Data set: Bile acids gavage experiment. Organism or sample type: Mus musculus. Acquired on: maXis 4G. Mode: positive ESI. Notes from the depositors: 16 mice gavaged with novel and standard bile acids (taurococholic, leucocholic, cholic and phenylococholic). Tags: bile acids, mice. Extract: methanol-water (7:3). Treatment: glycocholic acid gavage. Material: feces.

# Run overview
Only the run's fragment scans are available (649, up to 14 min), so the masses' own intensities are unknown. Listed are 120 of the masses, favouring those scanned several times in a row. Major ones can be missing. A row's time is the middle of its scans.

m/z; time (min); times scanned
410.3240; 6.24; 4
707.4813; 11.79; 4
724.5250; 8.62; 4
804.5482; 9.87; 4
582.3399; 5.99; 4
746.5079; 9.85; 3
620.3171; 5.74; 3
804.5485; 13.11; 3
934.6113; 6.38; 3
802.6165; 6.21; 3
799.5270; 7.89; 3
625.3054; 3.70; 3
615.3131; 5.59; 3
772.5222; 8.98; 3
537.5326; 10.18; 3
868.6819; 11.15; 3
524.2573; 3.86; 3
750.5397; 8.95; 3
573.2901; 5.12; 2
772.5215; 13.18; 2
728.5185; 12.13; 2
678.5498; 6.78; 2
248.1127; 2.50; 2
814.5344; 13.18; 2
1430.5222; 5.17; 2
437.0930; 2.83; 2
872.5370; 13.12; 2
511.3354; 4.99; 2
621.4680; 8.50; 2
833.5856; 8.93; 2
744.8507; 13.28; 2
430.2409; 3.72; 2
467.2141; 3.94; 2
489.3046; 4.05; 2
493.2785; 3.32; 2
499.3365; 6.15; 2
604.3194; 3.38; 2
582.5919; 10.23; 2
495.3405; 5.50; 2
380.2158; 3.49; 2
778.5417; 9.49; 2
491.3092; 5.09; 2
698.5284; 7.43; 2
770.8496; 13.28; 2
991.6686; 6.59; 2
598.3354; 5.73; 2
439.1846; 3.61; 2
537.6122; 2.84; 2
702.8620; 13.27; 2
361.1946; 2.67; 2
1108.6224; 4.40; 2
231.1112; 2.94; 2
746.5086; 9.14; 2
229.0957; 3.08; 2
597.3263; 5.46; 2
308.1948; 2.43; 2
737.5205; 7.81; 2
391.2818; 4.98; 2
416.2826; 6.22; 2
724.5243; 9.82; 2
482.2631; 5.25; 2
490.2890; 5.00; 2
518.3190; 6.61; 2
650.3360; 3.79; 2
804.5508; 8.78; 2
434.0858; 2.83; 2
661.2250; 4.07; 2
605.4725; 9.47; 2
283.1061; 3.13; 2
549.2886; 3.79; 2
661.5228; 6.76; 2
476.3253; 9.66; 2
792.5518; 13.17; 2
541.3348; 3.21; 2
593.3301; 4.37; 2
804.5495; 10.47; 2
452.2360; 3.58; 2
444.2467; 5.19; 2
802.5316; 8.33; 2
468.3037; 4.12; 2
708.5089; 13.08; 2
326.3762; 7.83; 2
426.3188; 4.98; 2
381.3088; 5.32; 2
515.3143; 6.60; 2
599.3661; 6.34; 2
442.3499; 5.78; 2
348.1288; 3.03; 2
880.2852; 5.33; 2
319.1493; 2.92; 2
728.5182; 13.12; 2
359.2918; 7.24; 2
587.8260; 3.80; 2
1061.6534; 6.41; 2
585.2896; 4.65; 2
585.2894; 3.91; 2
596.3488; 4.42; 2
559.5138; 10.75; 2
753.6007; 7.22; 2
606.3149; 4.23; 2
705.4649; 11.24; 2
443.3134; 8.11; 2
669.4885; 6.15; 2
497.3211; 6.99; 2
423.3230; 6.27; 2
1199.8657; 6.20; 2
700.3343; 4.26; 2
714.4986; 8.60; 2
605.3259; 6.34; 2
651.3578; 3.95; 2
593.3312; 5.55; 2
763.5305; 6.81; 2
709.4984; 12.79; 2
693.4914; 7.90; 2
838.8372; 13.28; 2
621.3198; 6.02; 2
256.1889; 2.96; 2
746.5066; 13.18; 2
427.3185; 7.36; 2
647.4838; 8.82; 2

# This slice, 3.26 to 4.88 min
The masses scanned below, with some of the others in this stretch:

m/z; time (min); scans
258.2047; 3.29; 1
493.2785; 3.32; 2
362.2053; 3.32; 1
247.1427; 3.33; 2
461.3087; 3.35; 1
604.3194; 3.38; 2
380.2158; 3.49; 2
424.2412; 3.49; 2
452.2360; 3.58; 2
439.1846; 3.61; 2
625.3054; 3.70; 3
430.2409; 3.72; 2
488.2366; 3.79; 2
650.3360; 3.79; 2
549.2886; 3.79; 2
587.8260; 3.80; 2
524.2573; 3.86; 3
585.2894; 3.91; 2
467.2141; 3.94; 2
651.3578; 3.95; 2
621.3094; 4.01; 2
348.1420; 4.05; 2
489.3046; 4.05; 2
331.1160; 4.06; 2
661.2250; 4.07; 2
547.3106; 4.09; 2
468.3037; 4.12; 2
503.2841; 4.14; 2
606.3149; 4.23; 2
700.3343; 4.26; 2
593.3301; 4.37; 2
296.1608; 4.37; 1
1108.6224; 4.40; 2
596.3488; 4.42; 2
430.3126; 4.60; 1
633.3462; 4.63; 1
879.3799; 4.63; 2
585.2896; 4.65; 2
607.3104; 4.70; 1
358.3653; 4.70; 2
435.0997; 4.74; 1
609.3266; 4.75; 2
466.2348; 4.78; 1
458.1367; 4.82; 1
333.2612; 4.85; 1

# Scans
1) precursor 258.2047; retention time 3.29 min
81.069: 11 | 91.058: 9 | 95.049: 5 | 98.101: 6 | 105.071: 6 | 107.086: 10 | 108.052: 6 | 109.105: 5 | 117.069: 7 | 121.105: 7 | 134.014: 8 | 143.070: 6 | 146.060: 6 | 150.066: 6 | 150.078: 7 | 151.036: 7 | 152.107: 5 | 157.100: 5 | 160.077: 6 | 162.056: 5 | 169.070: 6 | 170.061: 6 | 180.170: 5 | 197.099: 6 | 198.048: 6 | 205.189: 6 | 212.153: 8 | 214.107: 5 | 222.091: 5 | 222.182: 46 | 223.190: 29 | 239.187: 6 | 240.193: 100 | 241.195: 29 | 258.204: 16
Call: Tentative composition C14H28NO3+.

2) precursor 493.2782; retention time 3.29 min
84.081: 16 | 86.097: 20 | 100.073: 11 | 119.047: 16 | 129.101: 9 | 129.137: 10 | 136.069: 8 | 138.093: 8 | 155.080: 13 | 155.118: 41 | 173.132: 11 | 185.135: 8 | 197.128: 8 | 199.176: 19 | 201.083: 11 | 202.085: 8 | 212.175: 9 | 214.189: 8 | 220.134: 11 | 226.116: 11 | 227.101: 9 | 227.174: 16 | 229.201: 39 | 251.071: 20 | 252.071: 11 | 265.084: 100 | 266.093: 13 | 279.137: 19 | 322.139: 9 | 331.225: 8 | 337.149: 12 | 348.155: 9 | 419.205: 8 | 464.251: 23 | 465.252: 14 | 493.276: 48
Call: Ion C28H37N4O4+, likely [M+H]+ of C28H36N4O4; structure open. A better scan would help confirm this.
Peak assignments: 84.081 C5H10N+; 86.097 C5H12N+; 129.101 C6H13N2O+; 129.137 C7H17N2+; 138.093 C8H12NO+; 155.118 C8H15N2O+; 173.132 C13H17+; 197.128 C10H17N2O2+; 202.085 C12H12NO2+; 212.175 C11H22N3O+; 220.134 C13H18NO2+; 227.101 C10H15N2O4+; 227.174 C12H23N2O2+; 229.201 C11H25N4O+; 251.071 C16H11O3+; 266.093 C15H12N3O2+; 279.137 C19H19O2+; 331.225 C21H31O3+; 419.205 C24H27N4O3+; 464.251 C27H34N3O4+; 465.252 C26H33N4O4+; 493.276 C28H37N4O4+ precursor
Ranked candidates for C28H36N4O4 [M+H]+: O=C1C2c3cc(ccc3OC2c2ccc(O)cc2)C2CC(O)=NCCCN1CCCCNCCCN2 (0.22); O=C1CC2NCCCNCCCCN(CCCN1)C(=O)C=Cc1ccc(O)c(c1)Oc1ccc2cc1 (0.12); O=C1CC2NCCCNCCCCN(CCCN1)C(=O)C1c3c(cccc32)OC1c1ccc(O)cc1 (0.12); other (0.54)

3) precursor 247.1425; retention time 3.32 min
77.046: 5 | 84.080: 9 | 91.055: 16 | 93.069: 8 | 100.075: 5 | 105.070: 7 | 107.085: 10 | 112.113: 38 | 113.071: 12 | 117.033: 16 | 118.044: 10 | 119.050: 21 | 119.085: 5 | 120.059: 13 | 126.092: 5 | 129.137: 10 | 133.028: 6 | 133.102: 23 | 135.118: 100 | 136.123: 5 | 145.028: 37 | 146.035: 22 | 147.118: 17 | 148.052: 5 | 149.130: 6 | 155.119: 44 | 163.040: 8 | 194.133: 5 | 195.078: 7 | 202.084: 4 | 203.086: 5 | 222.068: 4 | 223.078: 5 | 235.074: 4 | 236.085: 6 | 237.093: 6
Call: Tentative composition C14H19N2O2+. A better scan would help confirm this.
Peak assignments: 84.080 C5H10N+; 91.055 C7H7+; 93.069 C7H9+; 100.075 C5H10NO+; 105.070 C8H9+; 107.085 C8H11+; 112.113 C7H14N+; 113.071 C5H9N2O+; 117.033 C8H5O+; 119.050 C8H7O+; 119.085 C9H11+; 126.092 C7H12NO+; 133.028 C8H5O2+; 133.102 C10H13+; 135.118 C10H15+; 145.028 C9H5O2+; 155.119 C8H15N2O+

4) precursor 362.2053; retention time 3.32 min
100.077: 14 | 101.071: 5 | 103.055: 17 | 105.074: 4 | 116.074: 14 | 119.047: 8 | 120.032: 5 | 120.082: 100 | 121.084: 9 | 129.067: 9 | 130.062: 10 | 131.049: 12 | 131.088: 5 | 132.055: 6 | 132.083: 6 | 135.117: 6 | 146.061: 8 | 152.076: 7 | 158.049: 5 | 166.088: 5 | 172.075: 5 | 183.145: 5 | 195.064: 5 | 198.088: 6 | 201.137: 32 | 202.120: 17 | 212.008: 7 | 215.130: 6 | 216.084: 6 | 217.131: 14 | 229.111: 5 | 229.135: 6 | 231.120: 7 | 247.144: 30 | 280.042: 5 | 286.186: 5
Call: Tentative composition C19H28N3O4+.
Peak assignments: 101.071 C4H9N2O+; 103.055 C8H7+; 120.082 C8H10N+; 129.067 C5H9N2O2+; 131.049 C9H7O+; 132.055 C7H6N3+; 135.117 C10H15+; 146.061 C9H8NO+; 172.075 C11H10NO+; 195.064 C10H11O4+; 198.088 C8H12N3O3+; 201.137 C13H17N2+; 229.135 C14H17N2O+; 247.144 C14H19N2O2+

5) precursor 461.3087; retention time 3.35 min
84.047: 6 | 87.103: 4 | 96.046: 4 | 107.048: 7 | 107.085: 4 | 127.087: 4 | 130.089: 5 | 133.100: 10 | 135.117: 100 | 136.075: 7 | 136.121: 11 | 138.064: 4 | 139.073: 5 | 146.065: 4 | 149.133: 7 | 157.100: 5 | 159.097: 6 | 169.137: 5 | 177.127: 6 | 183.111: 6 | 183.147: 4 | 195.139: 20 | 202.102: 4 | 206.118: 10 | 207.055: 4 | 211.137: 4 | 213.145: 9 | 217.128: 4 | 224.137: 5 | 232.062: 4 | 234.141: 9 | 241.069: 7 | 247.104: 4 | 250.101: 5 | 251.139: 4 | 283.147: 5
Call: Tentative composition C24H45O8+. This ion alone may not settle the call.
Peak assignments: 107.048 C7H7O+; 107.085 C8H11+; 133.100 C10H13+; 135.117 C10H15+; 149.133 C11H17+; 157.100 C12H13+; 177.127 C12H17O+; 195.139 C12H19O2+; 241.069 C11H13O6+

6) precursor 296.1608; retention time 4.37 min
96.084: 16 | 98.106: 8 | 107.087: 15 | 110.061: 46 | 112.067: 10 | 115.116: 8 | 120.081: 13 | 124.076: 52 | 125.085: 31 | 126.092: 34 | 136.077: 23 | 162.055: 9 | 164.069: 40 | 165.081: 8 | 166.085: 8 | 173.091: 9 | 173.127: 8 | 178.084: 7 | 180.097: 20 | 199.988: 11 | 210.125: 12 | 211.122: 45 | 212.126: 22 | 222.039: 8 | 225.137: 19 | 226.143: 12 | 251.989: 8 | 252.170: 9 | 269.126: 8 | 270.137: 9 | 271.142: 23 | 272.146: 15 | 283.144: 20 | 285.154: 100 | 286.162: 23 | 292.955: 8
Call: Low-mass fragments fit 136.077 C8H10NO+, 126.092 C7H12NO+, 120.081 C8H10N+, 110.061 C6H8NO+, 107.087 C8H11+. Commonly read as 136.077 (tyrosine immonium), though other structures fit.

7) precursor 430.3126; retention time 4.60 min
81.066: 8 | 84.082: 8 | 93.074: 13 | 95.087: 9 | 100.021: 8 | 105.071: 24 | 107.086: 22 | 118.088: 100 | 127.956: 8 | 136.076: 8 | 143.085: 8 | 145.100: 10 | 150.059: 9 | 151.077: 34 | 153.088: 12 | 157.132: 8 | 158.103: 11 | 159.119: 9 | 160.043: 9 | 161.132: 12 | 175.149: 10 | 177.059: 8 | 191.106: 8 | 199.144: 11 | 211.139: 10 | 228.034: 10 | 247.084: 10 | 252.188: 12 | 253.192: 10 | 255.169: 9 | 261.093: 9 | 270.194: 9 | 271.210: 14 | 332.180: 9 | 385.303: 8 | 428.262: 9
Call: Low-mass fragments fit 107.086 C8H11+, 95.087 C7H11+, 84.082 C5H10N+.

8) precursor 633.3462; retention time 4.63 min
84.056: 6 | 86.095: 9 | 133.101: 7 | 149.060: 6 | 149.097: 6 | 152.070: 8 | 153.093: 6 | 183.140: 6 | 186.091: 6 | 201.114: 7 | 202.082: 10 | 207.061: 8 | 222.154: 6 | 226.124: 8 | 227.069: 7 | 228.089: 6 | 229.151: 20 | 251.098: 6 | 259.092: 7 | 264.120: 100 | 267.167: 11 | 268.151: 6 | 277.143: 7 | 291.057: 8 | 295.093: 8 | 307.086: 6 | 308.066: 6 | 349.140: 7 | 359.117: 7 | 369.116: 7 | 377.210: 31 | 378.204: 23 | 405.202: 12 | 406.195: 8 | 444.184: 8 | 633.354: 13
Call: Low-mass fragments fit 149.097 C10H13O+, 86.095 C5H12N+.

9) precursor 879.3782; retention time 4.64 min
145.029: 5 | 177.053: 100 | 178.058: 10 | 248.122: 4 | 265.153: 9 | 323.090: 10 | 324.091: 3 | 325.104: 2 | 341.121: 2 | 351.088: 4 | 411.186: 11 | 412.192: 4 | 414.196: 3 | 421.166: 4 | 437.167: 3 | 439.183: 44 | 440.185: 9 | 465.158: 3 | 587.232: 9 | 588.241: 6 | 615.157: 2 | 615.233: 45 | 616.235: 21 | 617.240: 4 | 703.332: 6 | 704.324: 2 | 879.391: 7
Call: Ion C48H55N4O12+, likely [M+H]+ of C48H54N4O12; structure open.
Peak assignments: 145.029 C9H5O2+; 248.122 C9H18N3O5+; 265.153 C14H21N2O3+

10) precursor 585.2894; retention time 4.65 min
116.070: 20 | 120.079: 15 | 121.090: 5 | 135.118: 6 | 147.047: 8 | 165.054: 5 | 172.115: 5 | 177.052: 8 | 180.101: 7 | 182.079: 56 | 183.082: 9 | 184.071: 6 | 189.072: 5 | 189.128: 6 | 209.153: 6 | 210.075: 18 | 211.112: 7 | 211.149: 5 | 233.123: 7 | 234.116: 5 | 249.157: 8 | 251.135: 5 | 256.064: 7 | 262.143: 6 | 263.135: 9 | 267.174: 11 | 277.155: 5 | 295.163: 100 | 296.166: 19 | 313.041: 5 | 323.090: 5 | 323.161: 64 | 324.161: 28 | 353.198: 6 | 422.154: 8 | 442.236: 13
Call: Ion C30H41N4O8+, likely [M+H]+ of C30H40N4O8; structure open. A better scan would help confirm this.
Peak assignments: 116.070 C5H10NO2+; 135.118 C10H15+; 165.054 C9H9O3+; 180.101 C10H14NO2+; 184.071 C7H10N3O3+; 189.128 C13H17O+; 209.153 C13H21O2+; 210.075 C10H12NO4+; 211.112 C15H15O+; 211.149 C16H19+; 233.123 C8H17N4O4+; 251.135 C8H19N4O5+; 262.143 C15H20NO3+; 263.135 C9H19N4O5+; 267.174 C19H23O+; 277.155 C15H21N2O3+; 323.090 C19H15O5+; 323.161 C16H23N2O5+; 422.154 C19H24N3O8+

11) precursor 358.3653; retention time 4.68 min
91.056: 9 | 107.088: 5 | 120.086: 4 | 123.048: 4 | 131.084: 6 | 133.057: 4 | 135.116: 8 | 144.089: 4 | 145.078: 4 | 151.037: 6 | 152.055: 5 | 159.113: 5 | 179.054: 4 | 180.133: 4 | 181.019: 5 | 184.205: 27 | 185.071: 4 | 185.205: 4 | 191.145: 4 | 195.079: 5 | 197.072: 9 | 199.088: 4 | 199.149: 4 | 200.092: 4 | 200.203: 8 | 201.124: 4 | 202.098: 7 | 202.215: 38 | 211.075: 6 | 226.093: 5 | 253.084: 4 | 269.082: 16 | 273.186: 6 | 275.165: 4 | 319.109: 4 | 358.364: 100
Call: Tentative composition C22H48NO2+.

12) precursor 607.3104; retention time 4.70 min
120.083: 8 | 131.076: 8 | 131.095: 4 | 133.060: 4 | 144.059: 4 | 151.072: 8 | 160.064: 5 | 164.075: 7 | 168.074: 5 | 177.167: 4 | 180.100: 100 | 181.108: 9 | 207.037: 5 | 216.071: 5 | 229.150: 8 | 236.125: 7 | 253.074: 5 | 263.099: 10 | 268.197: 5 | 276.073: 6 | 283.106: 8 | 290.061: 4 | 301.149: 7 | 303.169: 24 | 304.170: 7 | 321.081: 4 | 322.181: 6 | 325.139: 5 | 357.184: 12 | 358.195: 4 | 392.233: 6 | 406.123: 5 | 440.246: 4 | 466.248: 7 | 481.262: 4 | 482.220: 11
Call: Ion C33H43N4O7+, likely [M+H]+ of C33H42N4O7; structure open. Class: Tetrapyrroles and derivatives. A better scan would help confirm this.
Peak assignments: 133.060 C4H9N2O3+; 151.072 C4H11N2O4+; 236.125 C8H18N3O5+; 263.099 C8H15N4O6+; 301.149 C12H21N4O5+; 321.081 C13H13N4O6+; 322.181 C21H24NO2+; 325.139 C15H21N2O6+; 357.184 C25H25O2+; 358.195 C16H28N3O6+; 466.248 C30H32N3O2+

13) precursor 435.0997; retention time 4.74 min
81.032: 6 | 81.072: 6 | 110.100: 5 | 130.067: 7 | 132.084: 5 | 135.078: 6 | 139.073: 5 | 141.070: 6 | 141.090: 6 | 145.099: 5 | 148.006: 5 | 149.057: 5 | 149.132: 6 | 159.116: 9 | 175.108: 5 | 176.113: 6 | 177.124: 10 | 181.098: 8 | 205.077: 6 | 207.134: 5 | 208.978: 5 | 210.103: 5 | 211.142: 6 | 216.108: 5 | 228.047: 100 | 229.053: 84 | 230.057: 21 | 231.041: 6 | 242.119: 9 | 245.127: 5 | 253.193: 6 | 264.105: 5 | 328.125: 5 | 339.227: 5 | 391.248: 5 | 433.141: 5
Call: Low-mass fragments fit 141.070 C11H9+.

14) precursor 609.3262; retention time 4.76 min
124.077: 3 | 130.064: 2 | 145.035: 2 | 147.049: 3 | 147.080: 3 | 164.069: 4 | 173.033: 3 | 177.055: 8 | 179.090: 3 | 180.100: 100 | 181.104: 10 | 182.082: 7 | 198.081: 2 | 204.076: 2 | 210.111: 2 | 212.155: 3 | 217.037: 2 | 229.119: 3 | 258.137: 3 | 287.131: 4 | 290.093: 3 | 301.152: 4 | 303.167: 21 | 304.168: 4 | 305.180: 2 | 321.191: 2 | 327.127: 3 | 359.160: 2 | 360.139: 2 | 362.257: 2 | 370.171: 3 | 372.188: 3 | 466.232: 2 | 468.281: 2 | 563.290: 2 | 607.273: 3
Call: Ion C33H45N4O7+, likely [M+H]+ of C33H44N4O7; structure open. Class: Tetrapyrroles and derivatives.
Peak assignments: 177.055 C10H9O3+; 182.082 C9H12NO3+

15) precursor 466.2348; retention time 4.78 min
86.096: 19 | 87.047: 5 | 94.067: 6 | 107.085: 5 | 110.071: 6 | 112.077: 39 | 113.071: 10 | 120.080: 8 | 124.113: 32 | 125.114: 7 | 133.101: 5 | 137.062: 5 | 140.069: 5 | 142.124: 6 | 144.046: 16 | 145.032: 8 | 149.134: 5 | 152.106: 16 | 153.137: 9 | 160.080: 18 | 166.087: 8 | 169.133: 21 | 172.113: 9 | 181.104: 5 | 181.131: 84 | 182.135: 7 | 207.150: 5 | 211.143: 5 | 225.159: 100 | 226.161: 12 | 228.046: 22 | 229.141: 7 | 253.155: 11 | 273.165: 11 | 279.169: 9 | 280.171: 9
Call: Ion C23H36N3O5S+, likely [M+H]+ of C23H35N3O5S; structure open. A better scan would help confirm this.
Peak assignments: 86.096 C5H12N+; 107.085 C8H11+; 110.071 C5H8N3+; 112.077 C6H10NO+; 113.071 C5H9N2O+; 120.080 C8H10N+; 124.113 C8H14N+; 133.101 C10H13+; 142.124 C8H16NO+; 144.046 C9H6NO+; 145.032 C6H9O2S+; 149.134 C11H17+; 152.106 C9H14NO+; 160.080 C7H14NOS+; 166.087 C9H12NO2+; 169.133 C9H17N2O+; 172.113 C12H14N+; 181.104 C11H17S+; 207.150 C12H19N2O+; 211.143 C11H19N2O2+; 225.159 C12H21N2O2+; 253.155 C13H21N2O3+; 279.169 C15H23N2O3+

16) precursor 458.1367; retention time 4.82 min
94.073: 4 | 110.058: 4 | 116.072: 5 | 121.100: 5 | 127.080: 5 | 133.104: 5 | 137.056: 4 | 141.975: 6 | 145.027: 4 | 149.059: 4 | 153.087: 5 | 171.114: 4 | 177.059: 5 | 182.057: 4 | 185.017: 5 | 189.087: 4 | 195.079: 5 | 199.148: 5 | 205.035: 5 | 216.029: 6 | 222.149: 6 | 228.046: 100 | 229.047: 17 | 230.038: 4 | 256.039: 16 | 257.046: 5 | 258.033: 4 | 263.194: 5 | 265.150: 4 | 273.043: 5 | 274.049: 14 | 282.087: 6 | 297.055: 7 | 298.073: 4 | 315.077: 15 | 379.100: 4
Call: Tentative formulas, best first: C18H24N3O11+ 0.21; C22H24N3O6S+ 0.12.

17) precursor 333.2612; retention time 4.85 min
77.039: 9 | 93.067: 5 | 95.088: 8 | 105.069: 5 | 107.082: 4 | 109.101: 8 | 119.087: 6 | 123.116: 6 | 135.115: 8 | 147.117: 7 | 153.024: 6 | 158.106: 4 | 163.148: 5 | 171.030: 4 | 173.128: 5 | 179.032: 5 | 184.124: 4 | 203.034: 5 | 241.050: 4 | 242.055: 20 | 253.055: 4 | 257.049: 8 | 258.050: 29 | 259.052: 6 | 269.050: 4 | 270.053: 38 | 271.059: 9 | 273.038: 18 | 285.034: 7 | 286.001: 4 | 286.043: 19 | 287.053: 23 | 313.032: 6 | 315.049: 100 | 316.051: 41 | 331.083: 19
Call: Composition C18H37O5+; not identified further. A better scan would help confirm this. Much of the strong signal is not assigned to this ion.

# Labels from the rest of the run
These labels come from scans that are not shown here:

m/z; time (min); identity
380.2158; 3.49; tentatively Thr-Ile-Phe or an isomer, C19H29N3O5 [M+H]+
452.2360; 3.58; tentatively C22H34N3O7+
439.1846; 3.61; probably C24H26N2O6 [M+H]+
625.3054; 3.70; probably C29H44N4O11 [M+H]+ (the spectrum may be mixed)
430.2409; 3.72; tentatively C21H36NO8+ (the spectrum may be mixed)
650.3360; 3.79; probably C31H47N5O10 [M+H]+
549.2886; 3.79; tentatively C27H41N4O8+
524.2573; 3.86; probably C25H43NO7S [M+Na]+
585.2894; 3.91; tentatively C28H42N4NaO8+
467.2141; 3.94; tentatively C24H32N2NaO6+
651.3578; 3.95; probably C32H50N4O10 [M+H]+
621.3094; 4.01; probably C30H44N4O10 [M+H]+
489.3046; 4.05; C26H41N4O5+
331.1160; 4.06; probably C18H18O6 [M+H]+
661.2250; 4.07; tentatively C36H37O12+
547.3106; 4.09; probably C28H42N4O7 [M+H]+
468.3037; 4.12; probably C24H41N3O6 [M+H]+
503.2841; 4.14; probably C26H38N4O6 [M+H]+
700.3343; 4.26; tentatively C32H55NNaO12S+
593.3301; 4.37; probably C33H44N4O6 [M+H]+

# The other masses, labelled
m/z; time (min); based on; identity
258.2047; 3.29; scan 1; tentatively C14H28NO3+
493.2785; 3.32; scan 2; probably C28H36N4O4 [M+H]+
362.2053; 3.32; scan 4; tentatively C19H28N3O4+
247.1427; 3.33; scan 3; tentatively C14H19N2O2+
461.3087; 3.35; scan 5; tentatively C24H45O8+
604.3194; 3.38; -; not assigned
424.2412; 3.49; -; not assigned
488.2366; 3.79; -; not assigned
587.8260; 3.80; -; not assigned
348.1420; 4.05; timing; probably [M+NH4]+ of the molecule that gives 331.1160 (C18H18O6)
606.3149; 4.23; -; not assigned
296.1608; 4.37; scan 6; not assigned
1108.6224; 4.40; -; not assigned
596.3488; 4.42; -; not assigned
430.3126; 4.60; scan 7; not assigned
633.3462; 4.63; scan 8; not assigned
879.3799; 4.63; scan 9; probably C48H54N4O12 [M+H]+
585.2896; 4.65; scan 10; probably C30H40N4O8 [M+H]+
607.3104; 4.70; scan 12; probably C33H42N4O7 [M+H]+
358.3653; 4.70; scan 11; tentatively C22H48NO2+
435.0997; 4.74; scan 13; not assigned
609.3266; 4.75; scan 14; probably C33H44N4O7 [M+H]+
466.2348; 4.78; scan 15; probably C23H35N3O5S [M+H]+
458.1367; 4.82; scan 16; not assigned
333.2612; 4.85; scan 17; probably C18H37O5+ (the spectrum may be mixed)

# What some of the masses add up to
- At 4.06 min, 2 masses probably come from one molecule, C18H18O6: 331.1160 [M+H]+ and 348.1420 [M+NH4]+.